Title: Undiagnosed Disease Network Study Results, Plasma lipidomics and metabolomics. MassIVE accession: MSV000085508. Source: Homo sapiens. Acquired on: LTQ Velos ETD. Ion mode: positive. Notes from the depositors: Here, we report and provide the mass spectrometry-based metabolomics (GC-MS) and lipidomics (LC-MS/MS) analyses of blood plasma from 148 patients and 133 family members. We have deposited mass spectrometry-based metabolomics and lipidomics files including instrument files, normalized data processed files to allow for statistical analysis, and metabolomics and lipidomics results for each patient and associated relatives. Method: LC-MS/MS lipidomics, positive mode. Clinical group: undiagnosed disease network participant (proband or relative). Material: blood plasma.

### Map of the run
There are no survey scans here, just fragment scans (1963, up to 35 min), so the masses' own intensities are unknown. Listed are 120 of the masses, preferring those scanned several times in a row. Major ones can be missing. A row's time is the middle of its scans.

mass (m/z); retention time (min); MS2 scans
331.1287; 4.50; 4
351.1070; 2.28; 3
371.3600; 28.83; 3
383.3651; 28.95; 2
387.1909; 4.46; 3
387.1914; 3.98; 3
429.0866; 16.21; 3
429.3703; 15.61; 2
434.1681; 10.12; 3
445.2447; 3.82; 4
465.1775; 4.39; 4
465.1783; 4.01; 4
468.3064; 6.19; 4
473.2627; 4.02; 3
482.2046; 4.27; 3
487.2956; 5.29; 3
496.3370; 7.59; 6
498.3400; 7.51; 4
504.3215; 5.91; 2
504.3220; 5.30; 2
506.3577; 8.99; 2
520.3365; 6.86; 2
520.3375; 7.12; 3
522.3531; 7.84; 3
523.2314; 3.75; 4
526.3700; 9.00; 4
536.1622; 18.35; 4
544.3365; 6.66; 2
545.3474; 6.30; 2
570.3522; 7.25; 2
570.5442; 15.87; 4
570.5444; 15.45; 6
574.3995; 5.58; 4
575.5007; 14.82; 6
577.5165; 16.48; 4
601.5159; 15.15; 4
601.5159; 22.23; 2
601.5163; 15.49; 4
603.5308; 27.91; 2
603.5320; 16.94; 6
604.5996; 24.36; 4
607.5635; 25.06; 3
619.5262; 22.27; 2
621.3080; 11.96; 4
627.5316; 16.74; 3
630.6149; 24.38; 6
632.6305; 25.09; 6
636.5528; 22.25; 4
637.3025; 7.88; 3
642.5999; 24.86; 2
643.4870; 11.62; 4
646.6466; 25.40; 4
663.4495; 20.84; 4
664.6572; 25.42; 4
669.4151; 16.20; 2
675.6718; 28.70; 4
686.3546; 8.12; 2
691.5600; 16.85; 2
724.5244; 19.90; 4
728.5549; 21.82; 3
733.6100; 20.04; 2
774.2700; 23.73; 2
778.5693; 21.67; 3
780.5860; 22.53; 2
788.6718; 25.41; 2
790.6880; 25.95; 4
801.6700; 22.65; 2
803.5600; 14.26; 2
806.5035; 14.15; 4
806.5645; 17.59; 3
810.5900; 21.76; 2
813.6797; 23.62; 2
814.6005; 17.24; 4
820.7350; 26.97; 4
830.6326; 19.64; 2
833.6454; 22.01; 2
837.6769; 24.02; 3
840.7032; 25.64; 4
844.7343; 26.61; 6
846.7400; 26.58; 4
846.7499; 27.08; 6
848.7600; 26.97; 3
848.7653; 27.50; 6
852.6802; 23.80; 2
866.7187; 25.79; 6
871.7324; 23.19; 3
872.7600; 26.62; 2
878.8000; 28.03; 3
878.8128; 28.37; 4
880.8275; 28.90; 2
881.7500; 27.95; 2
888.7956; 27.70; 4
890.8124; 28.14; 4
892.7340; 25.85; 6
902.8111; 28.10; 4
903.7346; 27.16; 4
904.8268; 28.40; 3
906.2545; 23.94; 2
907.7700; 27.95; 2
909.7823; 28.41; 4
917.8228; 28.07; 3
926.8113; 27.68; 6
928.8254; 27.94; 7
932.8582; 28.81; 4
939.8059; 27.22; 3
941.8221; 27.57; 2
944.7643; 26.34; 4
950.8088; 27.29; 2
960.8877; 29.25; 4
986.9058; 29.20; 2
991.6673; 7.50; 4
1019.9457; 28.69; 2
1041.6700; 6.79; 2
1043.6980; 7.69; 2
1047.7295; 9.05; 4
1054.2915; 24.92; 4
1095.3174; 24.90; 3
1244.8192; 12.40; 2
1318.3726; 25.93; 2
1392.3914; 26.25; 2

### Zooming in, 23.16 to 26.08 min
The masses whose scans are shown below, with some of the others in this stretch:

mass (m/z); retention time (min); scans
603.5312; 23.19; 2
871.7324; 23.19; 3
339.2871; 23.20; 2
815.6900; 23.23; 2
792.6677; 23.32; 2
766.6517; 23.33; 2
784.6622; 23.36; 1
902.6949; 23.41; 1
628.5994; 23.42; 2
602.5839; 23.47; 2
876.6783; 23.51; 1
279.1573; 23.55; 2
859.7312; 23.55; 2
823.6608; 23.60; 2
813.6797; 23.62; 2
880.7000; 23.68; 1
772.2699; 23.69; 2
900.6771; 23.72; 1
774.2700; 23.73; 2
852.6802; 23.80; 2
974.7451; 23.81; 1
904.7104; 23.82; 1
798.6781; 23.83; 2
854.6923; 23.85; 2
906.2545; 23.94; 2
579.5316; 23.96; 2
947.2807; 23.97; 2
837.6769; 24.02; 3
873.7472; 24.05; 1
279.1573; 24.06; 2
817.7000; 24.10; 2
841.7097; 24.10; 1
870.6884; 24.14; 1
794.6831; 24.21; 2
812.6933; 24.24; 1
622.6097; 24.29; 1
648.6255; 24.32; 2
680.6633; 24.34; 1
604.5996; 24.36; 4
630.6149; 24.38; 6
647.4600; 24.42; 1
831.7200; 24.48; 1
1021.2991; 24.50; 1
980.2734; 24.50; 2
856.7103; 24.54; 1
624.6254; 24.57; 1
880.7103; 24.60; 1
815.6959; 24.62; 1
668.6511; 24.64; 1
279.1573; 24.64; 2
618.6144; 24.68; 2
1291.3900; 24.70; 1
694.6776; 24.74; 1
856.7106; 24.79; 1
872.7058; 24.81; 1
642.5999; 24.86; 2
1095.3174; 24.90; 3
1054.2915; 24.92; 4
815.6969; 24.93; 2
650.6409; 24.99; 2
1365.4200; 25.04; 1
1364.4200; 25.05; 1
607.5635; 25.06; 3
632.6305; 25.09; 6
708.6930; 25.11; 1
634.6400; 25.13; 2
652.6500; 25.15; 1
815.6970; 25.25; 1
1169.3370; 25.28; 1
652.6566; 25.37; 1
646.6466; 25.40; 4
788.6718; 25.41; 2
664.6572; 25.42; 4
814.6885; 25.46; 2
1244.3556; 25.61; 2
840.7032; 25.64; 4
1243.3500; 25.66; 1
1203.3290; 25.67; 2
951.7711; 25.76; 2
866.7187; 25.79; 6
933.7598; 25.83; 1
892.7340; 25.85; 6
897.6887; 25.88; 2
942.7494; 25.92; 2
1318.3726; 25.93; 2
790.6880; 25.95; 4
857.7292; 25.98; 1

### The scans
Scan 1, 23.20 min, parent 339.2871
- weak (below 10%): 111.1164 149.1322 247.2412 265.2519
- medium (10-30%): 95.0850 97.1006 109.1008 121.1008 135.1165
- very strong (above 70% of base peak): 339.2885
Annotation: C21H39O3+; most likely C21H40O4 as [M+H-H2O]+. No structure assigned.

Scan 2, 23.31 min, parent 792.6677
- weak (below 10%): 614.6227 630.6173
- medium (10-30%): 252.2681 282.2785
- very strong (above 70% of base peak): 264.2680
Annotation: Likely the lipid HexCer 42:2;O2 (C48H91NO8, [M+H-H2O]+).

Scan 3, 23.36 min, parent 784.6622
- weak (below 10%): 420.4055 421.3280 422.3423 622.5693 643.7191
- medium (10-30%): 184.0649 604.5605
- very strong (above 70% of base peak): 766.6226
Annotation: Tentative composition C46H90NO8+. This scan alone may not settle the call. Much of the strong signal is not assigned to this ion.

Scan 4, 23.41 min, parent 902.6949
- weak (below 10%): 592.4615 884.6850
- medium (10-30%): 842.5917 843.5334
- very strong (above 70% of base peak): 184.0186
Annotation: Tentative composition C54H97NO7P+. This scan alone may not settle the call. Much of the strong signal is not assigned to this ion.

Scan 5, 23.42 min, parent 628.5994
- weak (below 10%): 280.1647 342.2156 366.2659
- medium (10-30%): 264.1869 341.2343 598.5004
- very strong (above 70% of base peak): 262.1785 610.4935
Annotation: Ion formula C42H78NO2+; adduct and structure open. This scan alone may not settle the call. Much of the strong signal is not assigned to this ion.

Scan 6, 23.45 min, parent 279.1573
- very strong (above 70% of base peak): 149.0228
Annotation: C16H23O4+; most likely C16H22O4 as [M+H]+. No structure assigned. Class: Benzene and substituted derivatives.
Chance of each structure for C16H22O4 [M+H]+: Dibutyl phthalate, CCCCOC(=O)c1ccccc1C(=O)OCCCC, p=0.27; Diisobutyl phthalate, CC(C)COC(=O)c1ccccc1C(=O)OCC(C)C, p=0.07; Octyl hydrogen phthalate, CCCCCCCCOC(=O)c1ccccc1C(=O)O, p=0.06; not listed, p=0.60

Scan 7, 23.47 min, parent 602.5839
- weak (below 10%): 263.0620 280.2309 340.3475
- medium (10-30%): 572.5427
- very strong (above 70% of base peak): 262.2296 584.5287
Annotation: Ion formula C40H76NO2+; adduct and structure open. This scan alone may not settle the call.

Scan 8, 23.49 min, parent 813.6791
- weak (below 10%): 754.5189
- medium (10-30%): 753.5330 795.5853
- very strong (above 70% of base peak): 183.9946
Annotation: Tentative composition C47H94N2O6P+.

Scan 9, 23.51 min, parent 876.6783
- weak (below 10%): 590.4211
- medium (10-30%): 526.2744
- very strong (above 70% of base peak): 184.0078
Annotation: Tentative composition C52H95NO7P+. This scan alone may not settle the call.

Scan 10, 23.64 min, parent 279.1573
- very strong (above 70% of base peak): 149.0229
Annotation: C16H23O4+; most likely C16H22O4 as [M+H]+. No structure assigned. Class: Benzene and substituted derivatives.
Chance of each structure for C16H22O4 [M+H]+: Dibutyl phthalate, CCCCOC(=O)c1ccccc1C(=O)OCCCC, p=0.27; Diisobutyl phthalate, CC(C)COC(=O)c1ccccc1C(=O)OCC(C)C, p=0.08; Octyl hydrogen phthalate, CCCCCCCCOC(=O)c1ccccc1C(=O)O, p=0.07; not listed, p=0.58

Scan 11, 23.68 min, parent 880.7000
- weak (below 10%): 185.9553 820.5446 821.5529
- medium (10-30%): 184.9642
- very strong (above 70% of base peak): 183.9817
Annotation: Tentative composition C52H97NO7P+. The selected precursor is its M+2 isotope peak.

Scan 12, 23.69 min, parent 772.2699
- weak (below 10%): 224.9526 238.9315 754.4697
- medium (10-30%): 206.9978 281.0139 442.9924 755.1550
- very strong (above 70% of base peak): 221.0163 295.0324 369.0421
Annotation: Reads as siloxane background ion. This scan alone may not settle the call.

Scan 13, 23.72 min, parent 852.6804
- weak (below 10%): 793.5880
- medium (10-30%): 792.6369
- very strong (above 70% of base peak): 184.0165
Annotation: Tentative composition C50H95NO7P+. This scan alone may not settle the call.

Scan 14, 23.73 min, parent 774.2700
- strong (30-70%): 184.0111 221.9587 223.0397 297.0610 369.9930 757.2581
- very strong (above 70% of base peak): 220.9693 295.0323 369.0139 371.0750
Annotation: Reads as siloxane background ion. This scan alone may not settle the call.

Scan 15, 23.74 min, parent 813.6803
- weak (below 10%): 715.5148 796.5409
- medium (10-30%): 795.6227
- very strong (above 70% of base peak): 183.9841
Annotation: Tentative composition C47H94N2O6P+. This scan alone may not settle the call. Much of the strong signal is not assigned to this ion.

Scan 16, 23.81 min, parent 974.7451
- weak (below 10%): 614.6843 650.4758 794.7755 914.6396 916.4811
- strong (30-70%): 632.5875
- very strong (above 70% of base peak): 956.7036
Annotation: Ion formula C54H104NO13+; adduct and structure open. This scan alone may not settle the call. Much of the strong signal is not assigned to this ion.

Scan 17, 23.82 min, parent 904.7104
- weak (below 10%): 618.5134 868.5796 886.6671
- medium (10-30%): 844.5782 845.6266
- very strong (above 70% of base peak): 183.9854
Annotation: Tentative composition C54H99NO7P+. This scan alone may not settle the call. Much of the strong signal is not assigned to this ion.

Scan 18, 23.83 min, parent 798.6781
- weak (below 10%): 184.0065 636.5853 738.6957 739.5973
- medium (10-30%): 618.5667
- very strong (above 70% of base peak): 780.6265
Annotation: Ion formula C47H92NO8+; adduct and structure open. This scan alone may not settle the call.

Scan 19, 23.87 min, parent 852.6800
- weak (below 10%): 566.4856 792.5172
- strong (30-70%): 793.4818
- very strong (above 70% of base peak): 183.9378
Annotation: Tentative composition C50H95NO7P+. This scan alone may not settle the call. Much of the strong signal is not assigned to this ion.

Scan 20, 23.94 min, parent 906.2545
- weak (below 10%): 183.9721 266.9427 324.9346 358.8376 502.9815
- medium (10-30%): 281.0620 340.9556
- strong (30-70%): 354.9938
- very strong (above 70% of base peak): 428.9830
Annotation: Reads as siloxane background ion. This scan alone may not settle the call.

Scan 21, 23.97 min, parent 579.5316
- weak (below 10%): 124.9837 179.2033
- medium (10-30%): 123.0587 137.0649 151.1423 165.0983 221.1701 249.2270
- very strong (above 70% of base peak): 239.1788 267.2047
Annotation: Ion formula C37H71O4+; adduct and structure open. This scan alone may not settle the call.

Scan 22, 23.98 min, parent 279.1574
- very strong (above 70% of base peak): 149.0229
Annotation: C16H23O4+; most likely C16H22O4 as [M+H]+. No structure assigned. Class: Benzene and substituted derivatives.
Chance of each structure for C16H22O4 [M+H]+: Dibutyl phthalate, CCCCOC(=O)c1ccccc1C(=O)OCCCC, p=0.27; Diisobutyl phthalate, CC(C)COC(=O)c1ccccc1C(=O)OCC(C)C, p=0.05; Octyl hydrogen phthalate, CCCCCCCCOC(=O)c1ccccc1C(=O)O, p=0.05; not listed, p=0.63

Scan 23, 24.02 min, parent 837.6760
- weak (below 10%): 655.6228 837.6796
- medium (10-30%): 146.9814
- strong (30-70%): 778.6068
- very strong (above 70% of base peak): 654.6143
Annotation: Losses from the precursor: C3H9N to 778.6068. Peaks explained: 778.6068 C44H86NNaO6P+, 146.9814 C2H5NaO4P+. Likely the lipid SM 42:1;O2 (C47H95N2O6P, [M+Na]+).

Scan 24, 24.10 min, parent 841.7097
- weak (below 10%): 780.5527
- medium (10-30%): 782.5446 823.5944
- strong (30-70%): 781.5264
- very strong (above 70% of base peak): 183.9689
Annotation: Ion formula C49H98N2O6P+; adduct and structure open. This scan alone may not settle the call. Much of the strong signal is not assigned to this ion.

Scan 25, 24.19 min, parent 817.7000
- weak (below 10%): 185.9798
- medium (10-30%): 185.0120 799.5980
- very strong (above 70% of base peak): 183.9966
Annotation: Tentative composition C47H96N2O6P+. The selected precursor is its M+2 isotope peak.

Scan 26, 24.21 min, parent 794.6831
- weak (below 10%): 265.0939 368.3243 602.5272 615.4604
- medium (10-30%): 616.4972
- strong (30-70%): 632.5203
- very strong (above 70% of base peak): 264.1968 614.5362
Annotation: Ion formula C48H92NO7+; adduct and structure open. This scan alone may not settle the call.

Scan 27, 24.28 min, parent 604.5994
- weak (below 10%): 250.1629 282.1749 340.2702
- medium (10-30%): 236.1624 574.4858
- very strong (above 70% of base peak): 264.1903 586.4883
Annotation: Ion formula C40H78NO2+; adduct and structure open. This scan alone may not settle the call. Much of the strong signal is not assigned to this ion.

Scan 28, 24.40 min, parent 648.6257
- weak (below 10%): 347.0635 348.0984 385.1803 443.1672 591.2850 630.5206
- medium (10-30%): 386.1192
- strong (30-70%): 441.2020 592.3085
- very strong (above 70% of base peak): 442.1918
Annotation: Ion formula C42H82NO3+; adduct and structure open. This scan alone may not settle the call.

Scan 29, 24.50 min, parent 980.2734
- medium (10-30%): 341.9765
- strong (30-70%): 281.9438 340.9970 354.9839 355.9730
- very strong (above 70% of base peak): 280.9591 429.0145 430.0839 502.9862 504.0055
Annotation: Reads as siloxane background ion. This scan alone may not settle the call.

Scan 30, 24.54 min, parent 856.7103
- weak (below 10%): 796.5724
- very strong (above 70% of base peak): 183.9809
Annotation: Tentative composition C50H99NO7P+. This scan alone may not settle the call.

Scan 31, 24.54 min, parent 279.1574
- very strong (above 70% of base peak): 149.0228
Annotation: C16H23O4+; most likely C16H22O4 as [M+H]+. No structure assigned. Class: Benzene and substituted derivatives.
Chance of each structure for C16H22O4 [M+H]+: Dibutyl phthalate, CCCCOC(=O)c1ccccc1C(=O)OCCCC, p=0.27; Octyl hydrogen phthalate, CCCCCCCCOC(=O)c1ccccc1C(=O)O, p=0.07; Diisobutyl phthalate, CC(C)COC(=O)c1ccccc1C(=O)OCC(C)C, p=0.07; not listed, p=0.59

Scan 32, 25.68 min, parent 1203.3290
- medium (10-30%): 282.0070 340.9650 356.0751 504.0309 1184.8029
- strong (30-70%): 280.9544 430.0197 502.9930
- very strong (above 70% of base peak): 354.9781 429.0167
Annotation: Reads as siloxane background ion. This scan alone may not settle the call.

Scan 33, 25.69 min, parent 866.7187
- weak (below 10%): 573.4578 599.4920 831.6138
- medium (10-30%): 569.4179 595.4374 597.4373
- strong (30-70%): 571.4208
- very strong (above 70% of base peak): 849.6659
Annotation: Ion formula C55H96NO6+; adduct and structure open. This scan alone may not settle the call. Much of the strong signal is not assigned to this ion.

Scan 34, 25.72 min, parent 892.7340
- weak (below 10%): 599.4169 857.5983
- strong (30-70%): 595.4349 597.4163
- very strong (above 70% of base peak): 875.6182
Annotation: Ion formula C57H98NO6+; adduct and structure open. This scan alone may not settle the call. Much of the strong signal is not assigned to this ion.

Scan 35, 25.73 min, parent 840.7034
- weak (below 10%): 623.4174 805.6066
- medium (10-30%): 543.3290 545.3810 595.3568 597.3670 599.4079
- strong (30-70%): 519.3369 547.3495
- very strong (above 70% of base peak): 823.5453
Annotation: Ion formula C53H94NO6+; adduct and structure open. This scan alone may not settle the call. Much of the strong signal is not assigned to this ion.

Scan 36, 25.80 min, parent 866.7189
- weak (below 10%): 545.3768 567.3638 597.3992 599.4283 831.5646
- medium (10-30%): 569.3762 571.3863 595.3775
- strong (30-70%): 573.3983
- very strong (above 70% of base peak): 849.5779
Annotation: Tentative composition C55H96NO6+. Much of the strong signal is not assigned to this ion.

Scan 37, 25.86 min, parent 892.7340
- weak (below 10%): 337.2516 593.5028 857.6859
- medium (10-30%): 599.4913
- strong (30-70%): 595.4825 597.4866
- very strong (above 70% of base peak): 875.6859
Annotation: Tentative composition C57H98NO6+.

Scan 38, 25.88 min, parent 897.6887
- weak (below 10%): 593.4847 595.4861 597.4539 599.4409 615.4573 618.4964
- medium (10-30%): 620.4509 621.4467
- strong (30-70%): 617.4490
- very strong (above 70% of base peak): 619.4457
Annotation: Ion formula C57H94NaO6+; adduct and structure open. This scan alone may not settle the call.

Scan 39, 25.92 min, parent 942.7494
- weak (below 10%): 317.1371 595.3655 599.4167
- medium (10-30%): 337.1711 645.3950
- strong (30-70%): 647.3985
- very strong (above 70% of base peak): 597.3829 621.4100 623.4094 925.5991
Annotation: Tentative composition C61H100NO6+. Much of the strong signal is not assigned to this ion.

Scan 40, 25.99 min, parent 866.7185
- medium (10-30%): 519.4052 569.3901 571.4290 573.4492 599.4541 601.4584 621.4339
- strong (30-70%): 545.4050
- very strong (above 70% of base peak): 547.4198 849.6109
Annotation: Tentative composition C55H96NO6+. Class: Glycerolipids.

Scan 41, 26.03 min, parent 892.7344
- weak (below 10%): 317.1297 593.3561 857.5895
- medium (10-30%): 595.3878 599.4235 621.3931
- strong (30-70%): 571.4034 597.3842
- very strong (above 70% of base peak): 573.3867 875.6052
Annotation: Tentative composition C57H98NO6+. This scan alone may not settle the call. Much of the strong signal is not assigned to this ion.

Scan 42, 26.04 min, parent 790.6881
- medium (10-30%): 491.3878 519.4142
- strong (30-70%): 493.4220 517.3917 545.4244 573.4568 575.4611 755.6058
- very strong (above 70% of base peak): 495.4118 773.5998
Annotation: Tentative composition C49H92NO6+. Much of the strong signal is not assigned to this ion.

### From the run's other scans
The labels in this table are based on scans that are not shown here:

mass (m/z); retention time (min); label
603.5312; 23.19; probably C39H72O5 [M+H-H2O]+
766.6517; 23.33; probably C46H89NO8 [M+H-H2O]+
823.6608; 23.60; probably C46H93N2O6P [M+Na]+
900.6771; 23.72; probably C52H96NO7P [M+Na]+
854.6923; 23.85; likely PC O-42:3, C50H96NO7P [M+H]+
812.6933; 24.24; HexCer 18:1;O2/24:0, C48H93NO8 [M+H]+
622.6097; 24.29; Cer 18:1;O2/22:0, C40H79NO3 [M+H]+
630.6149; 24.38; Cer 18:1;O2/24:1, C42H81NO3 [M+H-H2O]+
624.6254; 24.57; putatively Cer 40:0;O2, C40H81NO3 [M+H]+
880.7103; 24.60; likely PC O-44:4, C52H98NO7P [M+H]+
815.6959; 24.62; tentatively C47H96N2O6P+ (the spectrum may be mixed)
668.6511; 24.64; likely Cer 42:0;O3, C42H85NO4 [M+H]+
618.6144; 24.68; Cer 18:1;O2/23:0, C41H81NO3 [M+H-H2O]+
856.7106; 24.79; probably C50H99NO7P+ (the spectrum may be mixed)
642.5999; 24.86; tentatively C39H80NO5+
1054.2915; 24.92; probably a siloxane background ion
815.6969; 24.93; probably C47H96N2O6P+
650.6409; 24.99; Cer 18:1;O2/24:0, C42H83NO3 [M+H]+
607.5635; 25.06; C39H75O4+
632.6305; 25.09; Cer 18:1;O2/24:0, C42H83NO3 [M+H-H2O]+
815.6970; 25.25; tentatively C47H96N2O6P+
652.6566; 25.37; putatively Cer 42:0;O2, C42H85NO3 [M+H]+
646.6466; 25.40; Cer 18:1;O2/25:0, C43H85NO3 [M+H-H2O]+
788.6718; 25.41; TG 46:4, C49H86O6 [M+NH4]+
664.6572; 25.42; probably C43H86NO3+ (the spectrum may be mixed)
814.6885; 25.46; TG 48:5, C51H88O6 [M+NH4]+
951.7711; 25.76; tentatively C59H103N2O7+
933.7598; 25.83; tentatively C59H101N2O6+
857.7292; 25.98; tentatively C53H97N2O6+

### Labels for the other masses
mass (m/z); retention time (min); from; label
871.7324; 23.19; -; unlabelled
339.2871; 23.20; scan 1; probably C21H40O4 [M+H-H2O]+
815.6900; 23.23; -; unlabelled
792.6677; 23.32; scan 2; likely HexCer 42:2;O2, C48H91NO8 [M+H-H2O]+
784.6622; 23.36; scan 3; tentatively C46H90NO8+ (the spectrum may be mixed)
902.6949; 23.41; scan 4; tentatively C54H97NO7P+ (the spectrum may be mixed)
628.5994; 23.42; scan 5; probably C42H78NO2+ (the spectrum may be mixed)
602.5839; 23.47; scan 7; probably C40H76NO2+
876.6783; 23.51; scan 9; tentatively C52H95NO7P+
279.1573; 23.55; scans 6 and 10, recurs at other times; probably C16H22O4 [M+H]+ (perhaps background, or a peak's tail)
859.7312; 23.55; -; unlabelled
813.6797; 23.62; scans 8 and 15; tentatively C47H94N2O6P+
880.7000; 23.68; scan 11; perhaps an isotope peak of C52H97NO7P+
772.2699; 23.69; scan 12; probably a siloxane background ion
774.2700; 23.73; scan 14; probably a siloxane background ion
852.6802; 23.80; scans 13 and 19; tentatively C50H95NO7P+
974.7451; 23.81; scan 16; probably C54H104NO13+ (the spectrum may be mixed)
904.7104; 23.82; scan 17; tentatively C54H99NO7P+ (the spectrum may be mixed)
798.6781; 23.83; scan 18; probably C47H92NO8+
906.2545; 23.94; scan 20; probably a siloxane background ion
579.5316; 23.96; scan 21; probably C37H71O4+
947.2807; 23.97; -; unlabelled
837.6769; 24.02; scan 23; likely SM 42:1;O2, C47H95N2O6P [M+Na]+
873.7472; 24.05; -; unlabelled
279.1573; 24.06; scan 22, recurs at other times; probably C16H22O4 [M+H]+ (perhaps background, or a peak's tail)
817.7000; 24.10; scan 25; perhaps an isotope peak of C47H96N2O6P+
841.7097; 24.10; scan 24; probably C49H98N2O6P+ (the spectrum may be mixed)
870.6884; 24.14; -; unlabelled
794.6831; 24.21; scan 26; probably C48H92NO7+
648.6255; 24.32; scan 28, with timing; probably [M+H]+ of the molecule that gives 630.6149 (Cer 18:1;O2/24:1)
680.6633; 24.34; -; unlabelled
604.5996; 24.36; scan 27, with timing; probably [M+H-H2O]+ of the molecule that gives 622.6097 (Cer 18:1;O2/22:0)
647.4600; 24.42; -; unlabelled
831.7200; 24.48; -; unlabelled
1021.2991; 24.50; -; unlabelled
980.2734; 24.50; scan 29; probably a siloxane background ion
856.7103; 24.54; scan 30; tentatively C50H99NO7P+
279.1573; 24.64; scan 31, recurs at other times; probably C16H22O4 [M+H]+ (perhaps background, or a peak's tail)
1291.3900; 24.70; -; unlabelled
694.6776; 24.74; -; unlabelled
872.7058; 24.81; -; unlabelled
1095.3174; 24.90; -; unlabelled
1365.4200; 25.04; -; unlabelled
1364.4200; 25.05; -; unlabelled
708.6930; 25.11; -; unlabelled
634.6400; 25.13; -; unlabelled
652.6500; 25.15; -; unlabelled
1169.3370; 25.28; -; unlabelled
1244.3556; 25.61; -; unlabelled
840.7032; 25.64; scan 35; probably C53H94NO6+ (the spectrum may be mixed)
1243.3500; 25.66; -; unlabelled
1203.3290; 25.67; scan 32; probably a siloxane background ion
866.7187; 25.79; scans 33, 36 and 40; probably C55H96NO6+ (the spectrum may be mixed)
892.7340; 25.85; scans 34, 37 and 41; probably C57H98NO6+ (the spectrum may be mixed)
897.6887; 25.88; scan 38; probably C57H94NaO6+
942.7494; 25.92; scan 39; tentatively C61H100NO6+ (the spectrum may be mixed)
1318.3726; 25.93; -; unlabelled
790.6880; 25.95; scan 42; tentatively C49H92NO6+ (the spectrum may be mixed)

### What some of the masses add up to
- At 24.29 min, 2 masses probably come from one molecule, Cer 18:1;O2/22:0 (C40H79NO3): 622.6097 [M+H]+ and 604.5996 [M+H-H2O]+.
- At 24.38 min, 2 masses probably come from one molecule, Cer 18:1;O2/24:1 (C42H81NO3): 630.6149 [M+H-H2O]+ and 648.6255 [M+H]+.